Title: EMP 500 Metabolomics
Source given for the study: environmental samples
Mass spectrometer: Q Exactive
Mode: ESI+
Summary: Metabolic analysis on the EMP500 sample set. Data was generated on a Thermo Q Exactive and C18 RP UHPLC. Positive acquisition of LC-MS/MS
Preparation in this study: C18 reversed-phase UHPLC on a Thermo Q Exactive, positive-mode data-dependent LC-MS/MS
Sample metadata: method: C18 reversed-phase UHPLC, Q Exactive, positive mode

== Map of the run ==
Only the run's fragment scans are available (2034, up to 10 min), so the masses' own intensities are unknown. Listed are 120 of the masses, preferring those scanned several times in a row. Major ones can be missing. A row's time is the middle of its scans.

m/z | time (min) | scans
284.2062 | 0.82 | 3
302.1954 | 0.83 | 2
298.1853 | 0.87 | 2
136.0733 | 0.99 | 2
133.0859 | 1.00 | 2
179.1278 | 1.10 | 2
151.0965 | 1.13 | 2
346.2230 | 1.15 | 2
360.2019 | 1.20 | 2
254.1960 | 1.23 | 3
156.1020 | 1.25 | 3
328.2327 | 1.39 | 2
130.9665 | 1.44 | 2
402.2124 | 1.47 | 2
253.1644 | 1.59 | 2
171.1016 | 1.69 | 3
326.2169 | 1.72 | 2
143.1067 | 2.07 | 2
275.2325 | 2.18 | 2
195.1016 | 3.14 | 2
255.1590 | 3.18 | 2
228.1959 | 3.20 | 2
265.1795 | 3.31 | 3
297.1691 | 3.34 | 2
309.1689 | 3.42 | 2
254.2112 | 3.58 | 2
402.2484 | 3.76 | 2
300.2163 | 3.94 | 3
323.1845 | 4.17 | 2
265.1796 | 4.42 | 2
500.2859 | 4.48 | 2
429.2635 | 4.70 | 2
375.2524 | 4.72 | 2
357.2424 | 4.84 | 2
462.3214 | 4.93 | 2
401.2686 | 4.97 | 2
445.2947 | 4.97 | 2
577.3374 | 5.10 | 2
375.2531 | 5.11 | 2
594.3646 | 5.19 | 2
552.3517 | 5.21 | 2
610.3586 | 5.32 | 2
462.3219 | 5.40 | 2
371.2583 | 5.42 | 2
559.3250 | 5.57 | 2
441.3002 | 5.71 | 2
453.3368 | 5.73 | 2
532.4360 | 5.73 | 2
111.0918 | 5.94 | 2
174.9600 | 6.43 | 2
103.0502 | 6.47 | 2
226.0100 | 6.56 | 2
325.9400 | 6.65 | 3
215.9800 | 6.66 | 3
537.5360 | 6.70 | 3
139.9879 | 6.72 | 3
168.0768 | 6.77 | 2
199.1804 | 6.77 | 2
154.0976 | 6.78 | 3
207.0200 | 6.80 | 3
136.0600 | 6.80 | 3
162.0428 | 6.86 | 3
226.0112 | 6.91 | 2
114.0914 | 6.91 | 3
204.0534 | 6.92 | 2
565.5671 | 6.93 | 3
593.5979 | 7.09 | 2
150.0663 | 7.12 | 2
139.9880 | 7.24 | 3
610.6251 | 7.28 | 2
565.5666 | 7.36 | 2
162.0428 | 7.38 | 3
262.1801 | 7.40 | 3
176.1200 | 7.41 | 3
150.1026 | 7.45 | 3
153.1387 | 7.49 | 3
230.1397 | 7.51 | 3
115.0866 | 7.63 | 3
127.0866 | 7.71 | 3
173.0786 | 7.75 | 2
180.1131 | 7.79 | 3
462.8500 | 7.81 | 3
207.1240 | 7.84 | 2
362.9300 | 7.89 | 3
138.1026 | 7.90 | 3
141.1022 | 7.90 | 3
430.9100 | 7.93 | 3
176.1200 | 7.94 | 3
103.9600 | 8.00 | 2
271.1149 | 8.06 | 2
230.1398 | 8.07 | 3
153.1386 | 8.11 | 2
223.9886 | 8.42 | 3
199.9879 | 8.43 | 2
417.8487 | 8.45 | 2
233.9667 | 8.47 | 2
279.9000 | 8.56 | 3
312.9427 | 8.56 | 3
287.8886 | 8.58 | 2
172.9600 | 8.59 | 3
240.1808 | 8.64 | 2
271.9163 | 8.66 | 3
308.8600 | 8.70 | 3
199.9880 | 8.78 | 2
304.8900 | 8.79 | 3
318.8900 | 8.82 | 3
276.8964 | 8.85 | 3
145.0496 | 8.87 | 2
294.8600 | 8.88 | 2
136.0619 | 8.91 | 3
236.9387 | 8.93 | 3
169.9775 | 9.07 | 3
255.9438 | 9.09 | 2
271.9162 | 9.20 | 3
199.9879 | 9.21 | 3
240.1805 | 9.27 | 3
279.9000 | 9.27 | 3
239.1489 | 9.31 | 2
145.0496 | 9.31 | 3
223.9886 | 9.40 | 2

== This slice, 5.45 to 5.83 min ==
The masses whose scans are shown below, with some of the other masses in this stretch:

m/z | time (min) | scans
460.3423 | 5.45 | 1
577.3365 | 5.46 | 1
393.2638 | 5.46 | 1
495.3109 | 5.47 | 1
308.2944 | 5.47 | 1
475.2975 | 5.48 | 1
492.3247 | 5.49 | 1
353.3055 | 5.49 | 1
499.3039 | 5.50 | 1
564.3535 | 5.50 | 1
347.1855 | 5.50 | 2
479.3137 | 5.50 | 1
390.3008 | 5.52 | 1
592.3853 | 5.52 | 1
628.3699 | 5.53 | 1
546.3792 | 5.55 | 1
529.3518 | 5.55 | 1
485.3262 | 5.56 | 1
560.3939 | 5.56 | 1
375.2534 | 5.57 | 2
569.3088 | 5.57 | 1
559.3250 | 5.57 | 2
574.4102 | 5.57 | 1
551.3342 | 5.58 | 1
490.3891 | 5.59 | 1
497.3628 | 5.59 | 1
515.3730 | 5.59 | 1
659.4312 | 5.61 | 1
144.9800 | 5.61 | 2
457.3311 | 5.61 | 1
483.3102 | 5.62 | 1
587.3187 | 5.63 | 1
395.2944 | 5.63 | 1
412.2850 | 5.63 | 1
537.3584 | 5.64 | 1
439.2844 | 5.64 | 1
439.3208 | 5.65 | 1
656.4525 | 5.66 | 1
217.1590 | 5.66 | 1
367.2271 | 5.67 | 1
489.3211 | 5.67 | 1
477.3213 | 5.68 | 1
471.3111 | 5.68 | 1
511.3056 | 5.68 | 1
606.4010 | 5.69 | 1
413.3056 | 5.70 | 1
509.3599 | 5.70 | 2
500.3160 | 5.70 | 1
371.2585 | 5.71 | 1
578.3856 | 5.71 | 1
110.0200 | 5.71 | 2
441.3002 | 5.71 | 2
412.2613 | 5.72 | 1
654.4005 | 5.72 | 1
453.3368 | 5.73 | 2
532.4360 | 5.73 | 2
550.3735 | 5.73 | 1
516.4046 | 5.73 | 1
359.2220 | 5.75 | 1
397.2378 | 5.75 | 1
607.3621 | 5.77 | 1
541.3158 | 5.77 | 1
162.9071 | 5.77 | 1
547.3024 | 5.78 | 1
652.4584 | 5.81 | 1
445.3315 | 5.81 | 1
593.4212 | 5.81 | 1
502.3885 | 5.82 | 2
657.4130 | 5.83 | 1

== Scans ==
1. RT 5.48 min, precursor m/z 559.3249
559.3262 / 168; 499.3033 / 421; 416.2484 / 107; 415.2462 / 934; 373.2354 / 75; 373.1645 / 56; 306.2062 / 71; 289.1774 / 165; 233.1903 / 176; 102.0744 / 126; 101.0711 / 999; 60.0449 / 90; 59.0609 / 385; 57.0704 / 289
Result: Tentative composition C30H48NaO8+.
Fragment ions:
- m/z 57.0704 C4H9+
- m/z 233.1903 C16H25O+
- m/z 289.1774 C16H26NaO3+
- m/z 373.1645 C19H26NaO6+
- m/z 499.3033 C28H44NaO6+
- m/z 559.3262 C30H48NaO8+ precursor
Structure candidates for C30H48O8 [M+Na]+, most likely first:
- Pladienolide B, CCC(O)C(C)C1OC1CC(C)C=CC=C(C)C1OC(=O)CC(O)CCC(C)(O)C(OC(C)=O)C=CC1C, p=0.26
- CCC(=O)C(C)C1OC1CC(C)(O)C=CC=C(C)CC(C)C=CC(OC(C)=O)C(C)(O)CCC(O)CC=O, p=0.05
- CCC(O)C(C)C1OC1C(O)C(C)C=CC=C(C)C1OC(=O)CC(O)CCC(C)C(OC(C)=O)C=CC1C, p=0.04
- none of these, p=0.65

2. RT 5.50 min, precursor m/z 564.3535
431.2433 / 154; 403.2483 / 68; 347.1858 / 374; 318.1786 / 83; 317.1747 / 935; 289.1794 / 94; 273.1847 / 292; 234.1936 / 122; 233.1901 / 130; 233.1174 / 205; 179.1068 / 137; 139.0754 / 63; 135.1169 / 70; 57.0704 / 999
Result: Likely formula C31H46O8 ([M+NH4]+, ion C31H50NO8+).
Fragment ions:
- m/z 57.0704 C4H9+
- m/z 135.1169 C10H15+
- m/z 139.0754 C8H11O2+
- m/z 179.1068 C11H15O2+
- m/z 233.1174 C14H17O3+
- m/z 233.1901 C16H25O+
- m/z 273.1847 C18H25O2+
- m/z 289.1794 C18H25O3+
- m/z 317.1747 C19H25O4+
- m/z 347.1858 C20H27O5+
- m/z 403.2483 C24H35O5+
- m/z 431.2433 C25H35O6+

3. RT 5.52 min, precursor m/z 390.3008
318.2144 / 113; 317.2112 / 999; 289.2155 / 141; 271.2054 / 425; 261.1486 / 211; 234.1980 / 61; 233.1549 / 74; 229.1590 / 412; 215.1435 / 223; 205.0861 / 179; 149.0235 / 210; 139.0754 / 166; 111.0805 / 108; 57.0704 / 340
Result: Composition C24H40NO3+; not identified further.
Fragment ions:
- m/z 57.0704 C4H9+
- m/z 111.0805 C7H11O+
- m/z 139.0754 C8H11O2+
- m/z 149.0235 C8H5O3+
- m/z 205.0861 C12H13O3+
- m/z 215.1435 C15H19O+
- m/z 229.1590 C16H21O+
- m/z 233.1549 C15H21O2+
- m/z 261.1486 C16H21O3+
- m/z 271.2054 C19H27O+
- m/z 289.2155 C19H29O2+
- m/z 317.2112 C20H29O3+

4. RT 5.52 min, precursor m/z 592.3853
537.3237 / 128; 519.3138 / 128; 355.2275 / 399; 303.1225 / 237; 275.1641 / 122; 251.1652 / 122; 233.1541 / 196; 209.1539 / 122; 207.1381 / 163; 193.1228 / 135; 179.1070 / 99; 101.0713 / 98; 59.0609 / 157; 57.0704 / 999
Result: Fragments with one fitting formula: 101.0713 C4H9N2O+, 59.0609 C2H7N2+, 57.0704 C4H9+. No confident formula. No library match.

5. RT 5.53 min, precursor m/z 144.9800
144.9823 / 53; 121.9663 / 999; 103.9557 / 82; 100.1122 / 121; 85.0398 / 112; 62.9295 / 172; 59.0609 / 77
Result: Likely inorganic or metal-containing ion. A better scan would help confirm this.

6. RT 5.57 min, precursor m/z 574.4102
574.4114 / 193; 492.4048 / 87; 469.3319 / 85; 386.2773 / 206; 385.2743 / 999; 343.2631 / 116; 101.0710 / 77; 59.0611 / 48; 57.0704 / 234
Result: Fragments with one fitting formula: 101.0710 C4H9N2O+, 57.0704 C4H9+. No confident formula. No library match.

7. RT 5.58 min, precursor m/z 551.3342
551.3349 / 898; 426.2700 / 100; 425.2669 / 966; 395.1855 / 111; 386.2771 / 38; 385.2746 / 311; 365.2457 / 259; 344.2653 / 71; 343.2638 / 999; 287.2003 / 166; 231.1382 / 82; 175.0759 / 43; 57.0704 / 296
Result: Likely formula C32H48O6 ([M+Na]+, ion C32H48NaO6+).
Fragment ions:
- m/z 57.0704 C4H9+
- m/z 175.0759 C11H11O2+
- m/z 231.1382 C15H19O2+
- m/z 287.2003 C19H27O2+
- m/z 343.2638 C23H35O2+
- m/z 385.2746 C25H37O3+
- m/z 395.1855 C22H28NaO5+
- m/z 551.3349 C32H48NaO6+ precursor

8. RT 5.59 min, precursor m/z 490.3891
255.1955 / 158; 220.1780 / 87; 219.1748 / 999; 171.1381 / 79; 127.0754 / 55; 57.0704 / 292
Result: Composition C30H52NO4+; not identified further. Class: Benzene and substituted derivatives.
Fragment ions:
- m/z 57.0704 C4H9+
- m/z 127.0754 C7H11O2+
- m/z 171.1381 C10H19O2+
- m/z 219.1748 C15H23O+
- m/z 255.1955 C15H27O3+

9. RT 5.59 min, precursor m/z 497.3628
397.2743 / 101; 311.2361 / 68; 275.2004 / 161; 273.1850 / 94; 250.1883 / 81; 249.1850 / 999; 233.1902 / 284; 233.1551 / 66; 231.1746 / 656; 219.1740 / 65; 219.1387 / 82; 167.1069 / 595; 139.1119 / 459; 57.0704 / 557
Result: Composition C32H49O4+; not identified further.
Fragment ions:
- m/z 57.0704 C4H9+
- m/z 139.1119 C9H15O+
- m/z 167.1069 C10H15O2+
- m/z 219.1387 C14H19O2+
- m/z 219.1740 C15H23O+
- m/z 231.1746 C16H23O+
- m/z 233.1551 C15H21O2+
- m/z 233.1902 C16H25O+
- m/z 249.1850 C16H25O2+
- m/z 273.1850 C18H25O2+
- m/z 275.2004 C18H27O2+
- m/z 311.2361 C22H31O+
- m/z 397.2743 C26H37O3+

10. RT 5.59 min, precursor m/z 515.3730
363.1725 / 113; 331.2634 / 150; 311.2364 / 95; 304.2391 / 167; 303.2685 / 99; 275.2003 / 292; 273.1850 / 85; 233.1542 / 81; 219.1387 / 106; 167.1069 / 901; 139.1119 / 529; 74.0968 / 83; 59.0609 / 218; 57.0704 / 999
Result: Tentative composition C32H51O5+.
Fragment ions:
- m/z 57.0704 C4H9+
- m/z 139.1119 C9H15O+
- m/z 167.1069 C10H15O2+
- m/z 219.1387 C14H19O2+
- m/z 233.1542 C15H21O2+
- m/z 273.1850 C18H25O2+
- m/z 275.2003 C18H27O2+
- m/z 303.2685 C21H35O+
- m/z 304.2391 C20H32O2+•
- m/z 311.2364 C22H31O+
- m/z 331.2634 C22H35O2+

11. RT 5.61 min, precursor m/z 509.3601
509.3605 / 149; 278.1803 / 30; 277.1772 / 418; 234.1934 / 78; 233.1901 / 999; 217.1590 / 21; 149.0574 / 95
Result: Tentative composition C31H50NaO4+.
Fragment ions:
- m/z 149.0574 C7H10NaO2+
- m/z 233.1901 C16H25O+
- m/z 277.1772 C15H26NaO3+
- m/z 509.3605 C31H50NaO4+ precursor

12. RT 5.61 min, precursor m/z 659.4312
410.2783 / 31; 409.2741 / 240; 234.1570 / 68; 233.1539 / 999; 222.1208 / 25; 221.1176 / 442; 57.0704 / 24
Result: [M+H]+ of C42H58O6, probably Fucoxanthin, CC(=O)OC1CC(C)(C)C(=C=CC(C)=CC=CC(C)=CC=CC=C(C)C=CC=C(C)C(=O)CC23OC2(C)CC(O)CC3(C)C)C(C)(O)C1. Class: Prenol lipids. A better scan would help confirm this.
Fragment ions:
- m/z 221.1176 C13H17O3+
- m/z 233.1539 C15H21O2+
- m/z 409.2741 C27H37O3+
Structure candidates for C42H58O6 [M+H]+, most likely first:
- Fucoxanthin, CC(=O)OC1CC(C)(C)C(=C=CC(C)=CC=CC(C)=CC=CC=C(C)C=CC=C(C)C(=O)CC23OC2(C)CC(O)CC3(C)C)C(C)(O)C1, p=0.74
- none of these, p=0.26

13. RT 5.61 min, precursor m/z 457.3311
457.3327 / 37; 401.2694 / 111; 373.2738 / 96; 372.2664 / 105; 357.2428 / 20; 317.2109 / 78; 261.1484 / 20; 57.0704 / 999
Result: Precursor loses C4H8 to 401.2694. Tentative formulas, best first: C29H45O4+ 0.83. Under C29H45O4+: assigned ions: 401.2694 C25H37O4+, 373.2738 C24H37O3+, 317.2109 C20H29O3+, 57.0704 C4H9+. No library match.

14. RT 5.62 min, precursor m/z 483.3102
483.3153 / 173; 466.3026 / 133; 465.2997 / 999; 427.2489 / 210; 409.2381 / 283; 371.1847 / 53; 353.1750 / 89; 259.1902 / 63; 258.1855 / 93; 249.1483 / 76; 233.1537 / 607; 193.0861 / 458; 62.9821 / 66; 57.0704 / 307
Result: Formula only (level 4): ion C30H43O5+; adduct uncertain.
Fragment ions:
- m/z 57.0704 C4H9+
- m/z 193.0861 C11H13O3+
- m/z 233.1537 C15H21O2+
- m/z 249.1483 C15H21O3+
- m/z 259.1902 C14H27O4+
- m/z 353.1750 C22H25O4+
- m/z 371.1847 C22H27O5+
- m/z 409.2381 C26H33O4+
- m/z 427.2489 C26H35O5+
- m/z 465.2997 C30H41O4+
- m/z 483.3153 C30H43O5+ precursor

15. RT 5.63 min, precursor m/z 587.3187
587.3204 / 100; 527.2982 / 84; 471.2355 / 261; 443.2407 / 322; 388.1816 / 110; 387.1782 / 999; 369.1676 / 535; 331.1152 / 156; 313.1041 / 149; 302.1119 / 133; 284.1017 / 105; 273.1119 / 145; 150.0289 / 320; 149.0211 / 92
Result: Likely formula C31H48O9 ([M+Na]+, ion C31H48NaO9+).
Fragment ions:
- m/z 149.0211 C6H6NaO3+
- m/z 273.1119 C16H17O4+
- m/z 284.1017 C15H17NaO4+•
- m/z 302.1119 C15H19NaO5+•
- m/z 313.1041 C16H18NaO5+
- m/z 331.1152 C16H20NaO6+
- m/z 369.1676 C20H26NaO5+
- m/z 471.2355 C25H36NaO7+
- m/z 527.2982 C29H44NaO7+
- m/z 587.3204 C31H48NaO9+ precursor

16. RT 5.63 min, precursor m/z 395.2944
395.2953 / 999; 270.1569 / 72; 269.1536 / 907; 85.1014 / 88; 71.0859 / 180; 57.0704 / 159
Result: Tentative composition C27H39O2+. This ion alone may not settle the call.
Fragment ions:
- m/z 57.0704 C4H9+
- m/z 71.0859 C5H11+
- m/z 85.1014 C6H13+
- m/z 269.1536 C18H21O2+
- m/z 395.2953 C27H39O2+ precursor

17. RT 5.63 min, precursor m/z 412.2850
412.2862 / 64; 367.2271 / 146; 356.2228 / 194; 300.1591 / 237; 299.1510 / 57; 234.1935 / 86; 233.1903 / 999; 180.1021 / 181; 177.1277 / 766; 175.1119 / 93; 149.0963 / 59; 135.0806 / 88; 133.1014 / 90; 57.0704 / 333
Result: Likely formula C26H37NO3 ([M+H]+, ion C26H38NO3+).
Fragment ions:
- m/z 57.0704 C4H9+
- m/z 133.1014 C10H13+
- m/z 135.0806 C9H11O+
- m/z 149.0963 C10H13O+
- m/z 175.1119 C12H15O+
- m/z 177.1277 C12H17O+
- m/z 180.1021 C10H14NO2+
- m/z 233.1903 C16H25O+
- m/z 300.1591 C18H22NO3+
- m/z 356.2228 C22H30NO3+
- m/z 367.2271 C24H31O3+
- m/z 412.2862 C26H38NO3+ precursor

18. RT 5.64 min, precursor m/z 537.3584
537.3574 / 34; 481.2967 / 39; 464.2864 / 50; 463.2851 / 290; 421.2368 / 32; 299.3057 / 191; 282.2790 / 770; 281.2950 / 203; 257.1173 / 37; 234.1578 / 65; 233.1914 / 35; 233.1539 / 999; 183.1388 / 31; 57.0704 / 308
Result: Tentative composition C34H49O5+.
Fragment ions:
- m/z 57.0704 C4H9+
- m/z 233.1539 C15H21O2+
- m/z 463.2851 C30H39O4+
- m/z 537.3574 C34H49O5+ precursor

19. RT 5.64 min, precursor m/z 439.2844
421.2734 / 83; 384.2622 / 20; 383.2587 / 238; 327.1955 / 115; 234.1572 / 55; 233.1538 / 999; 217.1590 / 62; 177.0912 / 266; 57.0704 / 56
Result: Tentative composition C28H39O4+.
Fragment ions:
- m/z 57.0704 C4H9+
- m/z 177.0912 C11H13O2+
- m/z 217.1590 C15H21O+
- m/z 233.1538 C15H21O2+
- m/z 327.1955 C21H27O3+
- m/z 383.2587 C25H35O3+
- m/z 421.2734 C28H37O3+

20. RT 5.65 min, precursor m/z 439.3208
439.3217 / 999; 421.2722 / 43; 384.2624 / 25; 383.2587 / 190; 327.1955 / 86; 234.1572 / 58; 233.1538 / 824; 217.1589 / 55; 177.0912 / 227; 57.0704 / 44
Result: Composition C29H43O3+; not identified further. Class: Benzene and substituted derivatives. Possibly formed in the source.
Fragment ions:
- m/z 57.0704 C4H9+
- m/z 177.0912 C11H13O2+
- m/z 217.1589 C15H21O+
- m/z 233.1538 C15H21O2+
- m/z 327.1955 C21H27O3+
- m/z 383.2587 C25H35O3+
- m/z 439.3217 C29H43O3+ precursor

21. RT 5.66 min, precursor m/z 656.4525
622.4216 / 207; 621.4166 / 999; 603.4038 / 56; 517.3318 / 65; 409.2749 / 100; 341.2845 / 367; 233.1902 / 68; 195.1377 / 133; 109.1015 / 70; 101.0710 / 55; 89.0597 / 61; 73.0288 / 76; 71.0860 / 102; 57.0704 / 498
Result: Precursor loses H2O + NH3 to 621.4166. Fragments with one fitting formula: 109.1015 C8H13+, 101.0710 C4H9N2O+, 89.0597 C4H9O2+, 73.0288 C3H5O2+, 71.0860 C5H11+, 57.0704 C4H9+. No confident formula. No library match.

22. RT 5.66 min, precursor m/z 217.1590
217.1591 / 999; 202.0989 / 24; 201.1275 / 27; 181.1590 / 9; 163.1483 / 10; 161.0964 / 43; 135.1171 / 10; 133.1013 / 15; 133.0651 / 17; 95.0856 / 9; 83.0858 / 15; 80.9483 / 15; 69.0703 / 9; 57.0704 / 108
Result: Composition C15H21O+; not identified further.
Fragment ions:
- m/z 57.0704 C4H9+
- m/z 69.0703 C5H9+
- m/z 83.0858 C6H11+
- m/z 95.0856 C7H11+
- m/z 133.0651 C9H9O+
- m/z 133.1013 C10H13+
- m/z 135.1171 C10H15+
- m/z 161.0964 C11H13O+
- m/z 163.1483 C12H19+
- m/z 201.1275 C14H17O+
- m/z 217.1591 C15H21O+ precursor

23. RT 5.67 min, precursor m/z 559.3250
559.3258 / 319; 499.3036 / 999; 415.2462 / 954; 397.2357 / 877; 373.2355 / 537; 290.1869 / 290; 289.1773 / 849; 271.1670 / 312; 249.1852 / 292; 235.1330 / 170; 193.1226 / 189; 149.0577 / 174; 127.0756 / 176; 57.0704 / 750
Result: Likely formula C30H48O8 ([M+Na]+, ion C30H48NaO8+).
Fragment ions:
- m/z 57.0704 C4H9+
- m/z 127.0756 C7H11O2+
- m/z 149.0577 C7H10NaO2+
- m/z 193.1226 C12H17O2+
- m/z 235.1330 C14H19O3+
- m/z 249.1852 C16H25O2+
- m/z 271.1670 C16H24NaO2+
- m/z 289.1773 C16H26NaO3+
- m/z 397.2357 C23H34NaO4+
- m/z 499.3036 C28H44NaO6+
- m/z 559.3258 C30H48NaO8+ precursor

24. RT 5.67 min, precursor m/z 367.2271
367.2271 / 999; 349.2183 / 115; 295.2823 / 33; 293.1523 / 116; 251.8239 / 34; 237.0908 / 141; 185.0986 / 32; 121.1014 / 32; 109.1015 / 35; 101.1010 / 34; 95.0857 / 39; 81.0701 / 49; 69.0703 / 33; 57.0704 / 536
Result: Composition C24H31O3+; not identified further.
Fragment ions:
- m/z 57.0704 C4H9+
- m/z 69.0703 C5H9+
- m/z 81.0701 C6H9+
- m/z 95.0857 C7H11+
- m/z 109.1015 C8H13+
- m/z 121.1014 C9H13+
- m/z 237.0908 C16H13O2+
- m/z 293.1523 C20H21O2+
- m/z 349.2183 C24H29O2+
- m/z 367.2271 C24H31O3+ precursor

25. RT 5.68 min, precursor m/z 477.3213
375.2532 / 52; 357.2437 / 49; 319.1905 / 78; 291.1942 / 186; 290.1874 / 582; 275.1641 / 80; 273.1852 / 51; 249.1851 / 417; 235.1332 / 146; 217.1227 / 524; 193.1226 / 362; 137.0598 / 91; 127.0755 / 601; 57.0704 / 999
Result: Tentative composition C28H45O6+.
Fragment ions:
- m/z 57.0704 C4H9+
- m/z 127.0755 C7H11O2+
- m/z 137.0598 C8H9O2+
- m/z 193.1226 C12H17O2+
- m/z 217.1227 C14H17O2+
- m/z 235.1332 C14H19O3+
- m/z 249.1851 C16H25O2+
- m/z 273.1852 C18H25O2+
- m/z 275.1641 C17H23O3+
- m/z 290.1874 C18H26O3+•
- m/z 291.1942 C18H27O3+
- m/z 319.1905 C19H27O4+
- m/z 357.2437 C23H33O3+
- m/z 375.2532 C23H35O4+

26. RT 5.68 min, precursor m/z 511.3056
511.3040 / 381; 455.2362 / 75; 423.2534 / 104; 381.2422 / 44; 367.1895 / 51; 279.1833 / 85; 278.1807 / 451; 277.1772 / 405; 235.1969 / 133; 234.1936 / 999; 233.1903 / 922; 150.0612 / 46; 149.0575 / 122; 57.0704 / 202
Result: Tentative composition C29H44NaO6+. This ion alone may not settle the call.
Fragment ions:
- m/z 57.0704 C4H9+
- m/z 149.0575 C7H10NaO2+
- m/z 233.1903 C16H25O+
- m/z 277.1772 C15H26NaO3+
- m/z 367.1895 C21H28NaO4+
- m/z 511.3040 C29H44NaO6+ precursor

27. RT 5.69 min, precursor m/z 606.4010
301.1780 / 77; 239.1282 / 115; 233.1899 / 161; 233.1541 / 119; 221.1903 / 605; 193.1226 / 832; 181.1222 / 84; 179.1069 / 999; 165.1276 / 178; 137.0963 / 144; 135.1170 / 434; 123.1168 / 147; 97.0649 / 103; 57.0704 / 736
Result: Tentative composition C34H56NO8+.
Fragment ions:
- m/z 57.0704 C4H9+
- m/z 97.0649 C6H9O+
- m/z 123.1168 C9H15+
- m/z 135.1170 C10H15+
- m/z 137.0963 C9H13O+
- m/z 165.1276 C11H17O+
- m/z 179.1069 C11H15O2+
- m/z 181.1222 C11H17O2+
- m/z 193.1226 C12H17O2+
- m/z 221.1903 C15H25O+
- m/z 233.1541 C15H21O2+
- m/z 233.1899 C16H25O+
- m/z 239.1282 C13H19O4+

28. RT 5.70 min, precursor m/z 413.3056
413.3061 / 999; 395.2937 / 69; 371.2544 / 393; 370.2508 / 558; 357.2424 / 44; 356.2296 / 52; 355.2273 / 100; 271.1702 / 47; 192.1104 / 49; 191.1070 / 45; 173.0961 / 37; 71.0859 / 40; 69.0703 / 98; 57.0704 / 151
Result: Tentative composition C27H41O3+.
Fragment ions:
- m/z 57.0704 C4H9+
- m/z 69.0703 C5H9+
- m/z 71.0859 C5H11+
- m/z 173.0961 C12H13O+
- m/z 191.1070 C12H15O2+
- m/z 271.1702 C18H23O2+
- m/z 355.2273 C23H31O3+
- m/z 357.2424 C23H33O3+
- m/z 370.2508 C24H34O3+•
- m/z 395.2937 C27H39O2+
- m/z 413.3061 C27H41O3+ precursor
Structure candidates for C27H40O3 [M+H]+, most likely first:
- CC(C)CCCC(C)C1CCC2C3C4OCC5(CCC(=O)C=C5C4=O)C3CCC12C, p=0.14
- CC(C)CCCC(C)C1CCC2C3CC(=O)C4C(=O)C=CC(=O)C4(C)C3CCC12C, p=0.07
- none of these, p=0.79

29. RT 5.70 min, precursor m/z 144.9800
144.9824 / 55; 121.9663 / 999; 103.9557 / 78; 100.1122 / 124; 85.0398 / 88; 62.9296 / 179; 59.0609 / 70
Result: Likely inorganic or metal-containing ion. A better scan would help confirm this.

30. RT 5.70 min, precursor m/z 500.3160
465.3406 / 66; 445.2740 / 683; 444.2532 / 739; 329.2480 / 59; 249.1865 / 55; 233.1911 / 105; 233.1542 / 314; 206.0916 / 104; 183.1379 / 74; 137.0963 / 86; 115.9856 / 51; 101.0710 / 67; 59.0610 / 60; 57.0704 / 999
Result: Precursor loses C4H8 to 444.2532. Fragments with one fitting formula: 101.0710 C4H9N2O+, 59.0610 C2H7N2+, 57.0704 C4H9+. Tentative formulas, best first: C25H46N3O5S+ 0.08. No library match.

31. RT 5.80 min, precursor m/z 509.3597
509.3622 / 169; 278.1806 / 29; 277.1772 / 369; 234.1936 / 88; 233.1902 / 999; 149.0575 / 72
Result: Tentative composition C31H50NaO4+.
Fragment ions:
- m/z 149.0575 C7H10NaO2+
- m/z 233.1902 C16H25O+
- m/z 277.1772 C15H26NaO3+
- m/z 509.3622 C31H50NaO4+ precursor

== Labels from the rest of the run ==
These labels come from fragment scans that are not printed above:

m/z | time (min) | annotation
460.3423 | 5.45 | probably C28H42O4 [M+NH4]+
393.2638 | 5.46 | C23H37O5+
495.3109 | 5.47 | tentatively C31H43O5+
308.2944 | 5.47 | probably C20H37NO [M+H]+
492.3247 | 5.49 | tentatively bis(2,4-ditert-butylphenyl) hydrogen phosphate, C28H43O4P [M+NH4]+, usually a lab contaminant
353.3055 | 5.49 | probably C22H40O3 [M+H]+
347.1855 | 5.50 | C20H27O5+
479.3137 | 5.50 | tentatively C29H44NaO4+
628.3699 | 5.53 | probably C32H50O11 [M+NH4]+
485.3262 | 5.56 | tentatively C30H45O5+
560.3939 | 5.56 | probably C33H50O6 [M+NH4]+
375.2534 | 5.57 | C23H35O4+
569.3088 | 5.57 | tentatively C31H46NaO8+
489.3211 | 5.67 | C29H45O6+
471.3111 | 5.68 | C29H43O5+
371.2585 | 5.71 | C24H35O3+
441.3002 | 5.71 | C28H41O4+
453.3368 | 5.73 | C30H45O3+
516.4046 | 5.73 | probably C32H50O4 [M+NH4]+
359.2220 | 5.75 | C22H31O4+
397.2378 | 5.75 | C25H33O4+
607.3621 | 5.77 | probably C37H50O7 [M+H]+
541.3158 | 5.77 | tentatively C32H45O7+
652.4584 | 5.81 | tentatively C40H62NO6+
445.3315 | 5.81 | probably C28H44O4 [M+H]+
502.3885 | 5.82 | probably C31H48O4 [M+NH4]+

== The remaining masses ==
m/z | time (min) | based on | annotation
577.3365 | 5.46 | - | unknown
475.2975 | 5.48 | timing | probably [M+H]+ of the molecule that gives 492.3247 (C28H43O4P), usually a lab contaminant
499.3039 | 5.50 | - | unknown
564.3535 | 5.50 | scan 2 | probably C31H46O8 [M+NH4]+
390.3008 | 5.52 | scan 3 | C24H40NO3+
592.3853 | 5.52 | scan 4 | unknown
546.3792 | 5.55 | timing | probably [M+NH4]+ of the molecule that gives 551.3342 (C32H48O6)
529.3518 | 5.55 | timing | probably [M+H]+ of the molecule that gives 551.3342 (C32H48O6)
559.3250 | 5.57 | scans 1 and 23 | probably C30H48O8 [M+Na]+
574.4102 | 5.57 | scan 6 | unknown
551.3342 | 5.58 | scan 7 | probably C32H48O6 [M+Na]+
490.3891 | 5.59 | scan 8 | C30H52NO4+
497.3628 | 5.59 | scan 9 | C32H49O4+
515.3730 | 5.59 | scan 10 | tentatively C32H51O5+
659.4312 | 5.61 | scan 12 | likely Fucoxanthin, C42H58O6 [M+H]+
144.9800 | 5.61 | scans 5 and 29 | probably an inorganic or metal-containing ion
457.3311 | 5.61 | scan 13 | unknown
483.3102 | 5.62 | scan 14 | C30H43O5+
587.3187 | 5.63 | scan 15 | probably C31H48O9 [M+Na]+
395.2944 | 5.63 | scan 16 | tentatively C27H39O2+
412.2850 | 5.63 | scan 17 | probably C26H37NO3 [M+H]+
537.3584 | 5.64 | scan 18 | tentatively C34H49O5+
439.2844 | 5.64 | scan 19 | tentatively C28H39O4+
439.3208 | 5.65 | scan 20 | C29H43O3+
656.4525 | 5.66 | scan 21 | unknown
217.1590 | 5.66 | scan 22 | C15H21O+
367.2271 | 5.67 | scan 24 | C24H31O3+
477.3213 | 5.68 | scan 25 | tentatively C28H45O6+
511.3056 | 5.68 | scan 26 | tentatively C29H44NaO6+
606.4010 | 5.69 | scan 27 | tentatively C34H56NO8+
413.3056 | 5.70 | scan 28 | tentatively C27H41O3+
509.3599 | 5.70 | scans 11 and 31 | tentatively C31H50NaO4+
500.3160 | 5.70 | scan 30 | unknown
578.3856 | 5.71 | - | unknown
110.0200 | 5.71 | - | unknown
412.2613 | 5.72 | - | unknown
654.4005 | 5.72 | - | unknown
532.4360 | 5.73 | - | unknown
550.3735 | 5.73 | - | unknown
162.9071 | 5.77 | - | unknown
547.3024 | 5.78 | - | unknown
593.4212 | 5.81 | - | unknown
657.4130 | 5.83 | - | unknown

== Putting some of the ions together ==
- At 5.49 min, 2 masses probably come from one molecule, tentatively bis(2,4-ditert-butylphenyl) hydrogen phosphate (C28H43O4P), usually a lab contaminant: 492.3247 [M+NH4]+ and 475.2975 [M+H]+.
- At 5.58 min, 3 masses probably come from one molecule, C32H48O6: 551.3342 [M+Na]+, 529.3518 [M+H]+ and 546.3792 [M+NH4]+.